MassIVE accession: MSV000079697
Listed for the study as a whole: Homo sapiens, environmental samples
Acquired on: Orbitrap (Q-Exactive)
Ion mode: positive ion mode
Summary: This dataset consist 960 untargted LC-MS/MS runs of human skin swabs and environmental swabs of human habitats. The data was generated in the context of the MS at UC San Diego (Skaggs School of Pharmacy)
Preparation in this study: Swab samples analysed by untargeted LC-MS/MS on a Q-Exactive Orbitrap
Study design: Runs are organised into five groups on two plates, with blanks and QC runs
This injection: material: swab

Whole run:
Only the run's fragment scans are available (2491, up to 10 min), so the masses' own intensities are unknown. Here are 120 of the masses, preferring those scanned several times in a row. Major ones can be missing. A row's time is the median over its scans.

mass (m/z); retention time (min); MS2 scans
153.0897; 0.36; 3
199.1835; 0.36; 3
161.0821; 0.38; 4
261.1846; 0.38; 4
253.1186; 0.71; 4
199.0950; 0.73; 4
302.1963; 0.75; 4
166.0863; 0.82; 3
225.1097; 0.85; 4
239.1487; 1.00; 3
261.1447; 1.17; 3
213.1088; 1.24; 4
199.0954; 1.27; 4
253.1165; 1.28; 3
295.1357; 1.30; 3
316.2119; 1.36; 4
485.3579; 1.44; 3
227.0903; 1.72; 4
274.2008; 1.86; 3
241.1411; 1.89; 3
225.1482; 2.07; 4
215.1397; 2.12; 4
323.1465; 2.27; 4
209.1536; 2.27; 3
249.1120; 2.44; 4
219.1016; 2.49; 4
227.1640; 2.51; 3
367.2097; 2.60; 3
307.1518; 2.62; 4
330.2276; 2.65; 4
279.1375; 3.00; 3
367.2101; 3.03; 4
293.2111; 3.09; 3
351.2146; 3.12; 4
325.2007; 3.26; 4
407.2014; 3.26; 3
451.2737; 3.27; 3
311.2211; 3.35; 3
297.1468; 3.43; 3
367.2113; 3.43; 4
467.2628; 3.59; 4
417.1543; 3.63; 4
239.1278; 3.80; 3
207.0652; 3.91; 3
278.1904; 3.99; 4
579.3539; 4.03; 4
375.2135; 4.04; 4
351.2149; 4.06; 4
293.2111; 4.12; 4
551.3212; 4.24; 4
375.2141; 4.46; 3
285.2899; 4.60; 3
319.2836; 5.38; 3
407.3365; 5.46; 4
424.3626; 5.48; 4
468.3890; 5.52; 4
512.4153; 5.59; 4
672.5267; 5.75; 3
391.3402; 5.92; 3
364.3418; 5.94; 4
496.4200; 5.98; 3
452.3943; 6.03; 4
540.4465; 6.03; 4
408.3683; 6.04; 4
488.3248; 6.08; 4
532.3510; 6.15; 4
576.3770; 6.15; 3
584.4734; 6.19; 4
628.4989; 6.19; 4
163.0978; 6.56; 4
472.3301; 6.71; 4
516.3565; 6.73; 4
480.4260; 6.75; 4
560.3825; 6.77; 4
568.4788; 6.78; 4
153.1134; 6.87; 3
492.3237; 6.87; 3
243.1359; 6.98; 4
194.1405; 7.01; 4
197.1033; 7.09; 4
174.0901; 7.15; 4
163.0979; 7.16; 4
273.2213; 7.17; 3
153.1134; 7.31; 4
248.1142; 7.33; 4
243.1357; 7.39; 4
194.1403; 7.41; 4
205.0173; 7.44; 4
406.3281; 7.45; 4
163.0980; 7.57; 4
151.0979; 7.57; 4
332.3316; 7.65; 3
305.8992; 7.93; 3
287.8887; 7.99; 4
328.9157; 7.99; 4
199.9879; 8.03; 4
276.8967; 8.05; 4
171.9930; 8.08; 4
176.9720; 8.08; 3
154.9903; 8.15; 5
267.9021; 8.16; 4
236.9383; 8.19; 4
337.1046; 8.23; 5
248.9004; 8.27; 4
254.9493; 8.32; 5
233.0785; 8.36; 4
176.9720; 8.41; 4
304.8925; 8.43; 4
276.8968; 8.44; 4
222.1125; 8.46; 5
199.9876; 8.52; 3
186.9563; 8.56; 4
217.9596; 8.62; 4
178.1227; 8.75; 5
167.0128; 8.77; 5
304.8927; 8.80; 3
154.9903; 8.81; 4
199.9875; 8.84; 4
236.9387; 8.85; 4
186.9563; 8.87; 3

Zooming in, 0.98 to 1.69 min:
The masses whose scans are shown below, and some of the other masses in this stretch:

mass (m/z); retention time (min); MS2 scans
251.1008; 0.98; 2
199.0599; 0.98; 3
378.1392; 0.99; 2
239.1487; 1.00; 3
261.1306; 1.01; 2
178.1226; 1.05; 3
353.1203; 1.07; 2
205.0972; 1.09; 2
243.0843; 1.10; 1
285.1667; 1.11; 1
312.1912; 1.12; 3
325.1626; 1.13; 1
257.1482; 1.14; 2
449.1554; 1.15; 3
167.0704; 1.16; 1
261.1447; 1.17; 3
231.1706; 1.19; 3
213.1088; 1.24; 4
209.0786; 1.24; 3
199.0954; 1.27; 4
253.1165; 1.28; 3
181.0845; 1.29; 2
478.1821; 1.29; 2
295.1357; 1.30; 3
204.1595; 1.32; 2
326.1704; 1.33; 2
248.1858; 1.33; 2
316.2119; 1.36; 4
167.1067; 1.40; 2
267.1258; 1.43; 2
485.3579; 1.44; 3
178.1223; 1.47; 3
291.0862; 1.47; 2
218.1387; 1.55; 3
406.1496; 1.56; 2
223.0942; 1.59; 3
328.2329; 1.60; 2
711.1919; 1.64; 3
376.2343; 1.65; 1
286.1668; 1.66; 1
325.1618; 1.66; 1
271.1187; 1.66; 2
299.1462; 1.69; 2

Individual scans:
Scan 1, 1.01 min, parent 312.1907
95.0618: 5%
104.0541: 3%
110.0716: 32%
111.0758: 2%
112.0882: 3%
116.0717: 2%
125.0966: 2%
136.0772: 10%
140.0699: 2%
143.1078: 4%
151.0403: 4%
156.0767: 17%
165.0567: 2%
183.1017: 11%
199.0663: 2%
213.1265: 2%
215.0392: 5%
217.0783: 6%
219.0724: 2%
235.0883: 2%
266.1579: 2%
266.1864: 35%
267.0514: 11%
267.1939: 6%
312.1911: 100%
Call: Assigned product ions: 266.1864 C14H24N3O2+, 110.0716 C5H8N3+. Likely formula C15H25N3O4 ([M+H]+, ion C15H26N3O4+). Class: Carboxylic acids and derivatives.

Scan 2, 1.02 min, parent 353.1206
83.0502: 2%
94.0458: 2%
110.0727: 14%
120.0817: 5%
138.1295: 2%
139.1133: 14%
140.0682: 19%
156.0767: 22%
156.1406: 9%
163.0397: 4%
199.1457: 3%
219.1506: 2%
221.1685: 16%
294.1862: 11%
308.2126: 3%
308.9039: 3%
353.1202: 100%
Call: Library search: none. Formula: undetermined. By mass alone: 156.0767 C6H10N3O2+, 120.0817 C8H10N+. Possible markers: 120.0817 (phenylalanine immonium).

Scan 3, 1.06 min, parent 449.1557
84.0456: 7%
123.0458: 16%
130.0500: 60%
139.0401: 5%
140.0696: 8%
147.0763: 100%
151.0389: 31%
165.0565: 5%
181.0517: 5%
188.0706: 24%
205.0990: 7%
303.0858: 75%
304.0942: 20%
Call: Assigned product ions: 303.0858 C16H15O6+, 188.0706 C11H10NO2+, 151.0389 C8H7O3+, 147.0763 C5H11N2O3+, 139.0401 C7H7O3+, 130.0500 C5H8NO3+. Likely formula C21H24N2O9 ([M+H]+, ion C21H25N2O9+).
Structure candidates for C21H24N2O9 [M+H]+, most likely first:
- NC(=O)CCC(NCc1c(O)cc(O)c2c1OC(c1ccc(O)c(O)c1)C(O)C2)C(=O)O (in silico): 0.15
- not listed: 0.85

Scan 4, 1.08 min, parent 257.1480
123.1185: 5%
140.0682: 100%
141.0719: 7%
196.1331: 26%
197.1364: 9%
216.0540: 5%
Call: The ion is C10H22N2NaO4+. A better scan would help confirm this.

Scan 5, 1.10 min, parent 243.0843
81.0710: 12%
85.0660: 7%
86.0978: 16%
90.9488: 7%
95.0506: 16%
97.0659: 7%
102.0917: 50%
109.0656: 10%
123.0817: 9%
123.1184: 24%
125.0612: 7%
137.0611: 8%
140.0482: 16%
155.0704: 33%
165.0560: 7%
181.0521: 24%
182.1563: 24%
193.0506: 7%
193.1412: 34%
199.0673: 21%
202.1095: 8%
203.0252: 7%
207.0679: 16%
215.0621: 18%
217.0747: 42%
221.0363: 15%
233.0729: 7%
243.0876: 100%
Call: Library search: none. Formula: undetermined.

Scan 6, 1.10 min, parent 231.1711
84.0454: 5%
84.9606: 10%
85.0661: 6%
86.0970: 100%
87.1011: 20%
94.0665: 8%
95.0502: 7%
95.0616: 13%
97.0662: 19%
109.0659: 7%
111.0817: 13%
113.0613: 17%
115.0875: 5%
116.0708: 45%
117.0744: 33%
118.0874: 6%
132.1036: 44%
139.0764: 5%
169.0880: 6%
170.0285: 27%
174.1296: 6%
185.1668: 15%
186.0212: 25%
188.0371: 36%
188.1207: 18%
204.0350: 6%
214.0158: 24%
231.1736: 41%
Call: Peaks explained: 116.0708 C5H10NO2+, 115.0875 C5H11N2O+, 95.0502 C6H7O+, 86.0970 C5H12N+. Ion formula probably C11H23N2O3+.

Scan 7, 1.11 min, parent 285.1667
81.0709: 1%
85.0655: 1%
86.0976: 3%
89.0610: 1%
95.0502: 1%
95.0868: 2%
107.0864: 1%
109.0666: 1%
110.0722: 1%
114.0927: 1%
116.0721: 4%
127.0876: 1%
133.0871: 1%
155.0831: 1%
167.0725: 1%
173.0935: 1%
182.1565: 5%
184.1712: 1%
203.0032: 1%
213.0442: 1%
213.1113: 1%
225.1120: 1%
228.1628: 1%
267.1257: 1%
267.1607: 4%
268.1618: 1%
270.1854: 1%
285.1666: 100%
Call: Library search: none. Formula: undetermined. By mass alone: 107.0864 C8H11+, 85.0655 C5H9O+.

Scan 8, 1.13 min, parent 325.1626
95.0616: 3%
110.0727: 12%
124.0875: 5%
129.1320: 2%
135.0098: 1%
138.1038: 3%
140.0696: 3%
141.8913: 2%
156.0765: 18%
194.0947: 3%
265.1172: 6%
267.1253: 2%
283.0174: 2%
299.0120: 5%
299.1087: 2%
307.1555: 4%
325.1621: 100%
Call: Ion formula probably C15H26NaO6+. A better scan would help confirm this.

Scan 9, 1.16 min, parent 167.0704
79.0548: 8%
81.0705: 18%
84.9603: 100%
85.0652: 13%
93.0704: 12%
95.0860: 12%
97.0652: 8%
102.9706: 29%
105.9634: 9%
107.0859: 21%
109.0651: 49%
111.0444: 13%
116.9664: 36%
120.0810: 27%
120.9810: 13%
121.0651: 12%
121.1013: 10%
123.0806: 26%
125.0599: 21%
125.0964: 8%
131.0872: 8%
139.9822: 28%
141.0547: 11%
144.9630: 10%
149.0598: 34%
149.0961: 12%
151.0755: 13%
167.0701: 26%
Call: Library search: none. Formula: undetermined. Mass differences fit H2O to 149.0598, C2H2O to 125.0599, CO2 to 123.0806, C3H2O3 to 81.0705. By mass alone: 125.0599 C7H9O2+, 123.0806 C8H11O+, 109.0651 C7H9O+, 107.0859 C8H11+, 81.0705 C6H9+.

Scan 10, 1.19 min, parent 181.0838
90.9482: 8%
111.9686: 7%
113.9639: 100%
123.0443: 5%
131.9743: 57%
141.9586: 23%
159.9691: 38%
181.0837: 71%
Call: Likely inorganic or metal-containing ion.

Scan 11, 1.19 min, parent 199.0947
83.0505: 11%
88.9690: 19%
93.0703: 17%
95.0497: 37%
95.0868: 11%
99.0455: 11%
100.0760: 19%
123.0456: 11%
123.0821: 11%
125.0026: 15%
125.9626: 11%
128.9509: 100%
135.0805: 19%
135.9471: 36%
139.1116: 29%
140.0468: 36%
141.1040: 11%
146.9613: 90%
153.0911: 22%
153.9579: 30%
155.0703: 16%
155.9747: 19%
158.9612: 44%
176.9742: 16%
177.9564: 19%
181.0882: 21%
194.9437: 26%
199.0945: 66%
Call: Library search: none. Formula: undetermined. By mass alone: 135.0805 C9H11O+.

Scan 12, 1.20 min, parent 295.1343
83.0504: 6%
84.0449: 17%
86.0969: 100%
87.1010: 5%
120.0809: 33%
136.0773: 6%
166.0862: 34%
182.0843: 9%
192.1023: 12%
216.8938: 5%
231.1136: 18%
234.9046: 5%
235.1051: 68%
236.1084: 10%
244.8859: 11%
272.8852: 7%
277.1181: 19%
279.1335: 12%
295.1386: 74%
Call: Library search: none. Formula: undetermined. By mass alone: 86.0969 C5H12N+, 84.0449 C4H6NO+. Possible markers: 86.0969 (leucine or isoleucine immonium), 84.0449 (glutamate or glutamine fragment).

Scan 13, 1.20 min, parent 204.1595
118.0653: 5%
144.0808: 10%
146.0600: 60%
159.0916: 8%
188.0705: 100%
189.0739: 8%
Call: Ion formula probably C10H22NO3+. A better scan would help confirm this. Much of the strong signal is not assigned to this ion.

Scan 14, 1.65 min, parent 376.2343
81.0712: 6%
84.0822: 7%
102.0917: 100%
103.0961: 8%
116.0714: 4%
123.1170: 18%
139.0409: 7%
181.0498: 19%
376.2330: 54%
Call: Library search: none. Tentative formulas, best first: C18H34NO7+, score 0.13. By mass alone: 123.1170 C9H15+, 102.0917 C5H12NO+.

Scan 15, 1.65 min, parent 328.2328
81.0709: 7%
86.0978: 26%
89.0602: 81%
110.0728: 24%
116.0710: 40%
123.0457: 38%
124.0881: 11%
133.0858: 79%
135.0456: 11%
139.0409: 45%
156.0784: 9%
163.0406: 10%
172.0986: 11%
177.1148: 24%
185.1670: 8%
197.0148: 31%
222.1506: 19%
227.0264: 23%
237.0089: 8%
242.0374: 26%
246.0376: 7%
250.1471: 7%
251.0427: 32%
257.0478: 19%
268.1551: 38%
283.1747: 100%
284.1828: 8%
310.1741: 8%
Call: Ion formula probably C14H34NO7+. A better scan would help confirm this.

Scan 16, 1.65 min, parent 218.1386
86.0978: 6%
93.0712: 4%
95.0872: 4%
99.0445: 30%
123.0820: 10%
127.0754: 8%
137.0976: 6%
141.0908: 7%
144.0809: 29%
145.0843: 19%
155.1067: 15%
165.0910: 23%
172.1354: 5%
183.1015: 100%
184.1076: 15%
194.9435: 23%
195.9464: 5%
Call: The ion is C10H20NO4+. A better scan would help confirm this.

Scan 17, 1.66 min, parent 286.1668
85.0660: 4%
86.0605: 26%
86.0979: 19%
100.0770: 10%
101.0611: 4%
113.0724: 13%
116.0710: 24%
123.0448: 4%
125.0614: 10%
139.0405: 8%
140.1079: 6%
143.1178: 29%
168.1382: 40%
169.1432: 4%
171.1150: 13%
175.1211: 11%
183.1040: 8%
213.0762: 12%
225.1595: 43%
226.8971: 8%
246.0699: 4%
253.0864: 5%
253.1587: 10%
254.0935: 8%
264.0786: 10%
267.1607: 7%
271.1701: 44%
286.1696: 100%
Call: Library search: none. Formula: undetermined. By mass alone: 140.1079 C8H14NO+, 123.0448 C7H7O2+, 116.0710 C5H10NO2+, 86.0605 C4H8NO+.

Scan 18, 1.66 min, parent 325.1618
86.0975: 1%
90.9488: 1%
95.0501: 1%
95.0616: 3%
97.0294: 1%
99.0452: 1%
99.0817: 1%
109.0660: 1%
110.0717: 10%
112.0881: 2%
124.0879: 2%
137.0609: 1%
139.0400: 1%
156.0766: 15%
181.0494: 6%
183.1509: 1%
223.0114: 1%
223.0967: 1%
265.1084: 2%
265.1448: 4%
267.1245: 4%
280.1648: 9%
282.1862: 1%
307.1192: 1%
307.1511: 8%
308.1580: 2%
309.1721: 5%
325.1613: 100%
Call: Likely formula C15H26O6 ([M+Na]+, ion C15H26NaO6+). A better scan would help confirm this.

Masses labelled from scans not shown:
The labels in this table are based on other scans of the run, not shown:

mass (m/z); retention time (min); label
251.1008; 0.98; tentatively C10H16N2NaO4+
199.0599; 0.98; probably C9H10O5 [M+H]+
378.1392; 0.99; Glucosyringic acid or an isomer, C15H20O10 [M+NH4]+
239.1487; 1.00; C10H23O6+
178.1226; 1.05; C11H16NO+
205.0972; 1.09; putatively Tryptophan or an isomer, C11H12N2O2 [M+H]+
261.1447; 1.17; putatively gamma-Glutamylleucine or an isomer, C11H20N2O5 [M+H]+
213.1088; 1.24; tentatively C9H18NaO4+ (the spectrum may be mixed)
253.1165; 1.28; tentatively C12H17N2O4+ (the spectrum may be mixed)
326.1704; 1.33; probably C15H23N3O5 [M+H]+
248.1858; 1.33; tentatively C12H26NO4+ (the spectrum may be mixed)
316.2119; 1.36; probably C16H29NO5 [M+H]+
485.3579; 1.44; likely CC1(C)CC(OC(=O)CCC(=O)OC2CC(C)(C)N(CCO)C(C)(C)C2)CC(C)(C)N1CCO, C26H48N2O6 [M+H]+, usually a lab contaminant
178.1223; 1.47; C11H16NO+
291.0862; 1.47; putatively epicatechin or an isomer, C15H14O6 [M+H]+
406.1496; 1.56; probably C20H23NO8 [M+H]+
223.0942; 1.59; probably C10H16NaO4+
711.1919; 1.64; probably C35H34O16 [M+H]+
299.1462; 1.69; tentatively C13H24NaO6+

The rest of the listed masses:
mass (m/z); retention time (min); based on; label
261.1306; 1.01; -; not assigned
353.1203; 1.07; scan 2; not assigned
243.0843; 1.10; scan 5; not assigned
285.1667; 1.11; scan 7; not assigned
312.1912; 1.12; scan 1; probably C15H25N3O4 [M+H]+
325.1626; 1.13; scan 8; tentatively C15H26NaO6+
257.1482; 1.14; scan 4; probably C10H22N2NaO4+
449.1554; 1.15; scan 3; probably C21H24N2O9 [M+H]+
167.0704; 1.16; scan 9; not assigned
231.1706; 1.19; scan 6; tentatively C11H23N2O3+
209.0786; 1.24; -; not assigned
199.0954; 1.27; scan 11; not assigned
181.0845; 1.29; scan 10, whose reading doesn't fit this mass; not assigned
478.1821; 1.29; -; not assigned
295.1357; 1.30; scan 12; not assigned
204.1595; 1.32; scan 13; tentatively C10H22NO3+ (the spectrum may be mixed)
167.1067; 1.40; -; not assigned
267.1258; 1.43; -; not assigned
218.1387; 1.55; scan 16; probably C10H20NO4+
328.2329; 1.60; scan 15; tentatively C14H34NO7+, in a PEG-type series, so probably a contaminant
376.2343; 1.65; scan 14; not assigned
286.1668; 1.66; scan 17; not assigned
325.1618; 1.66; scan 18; probably C15H26O6 [M+Na]+
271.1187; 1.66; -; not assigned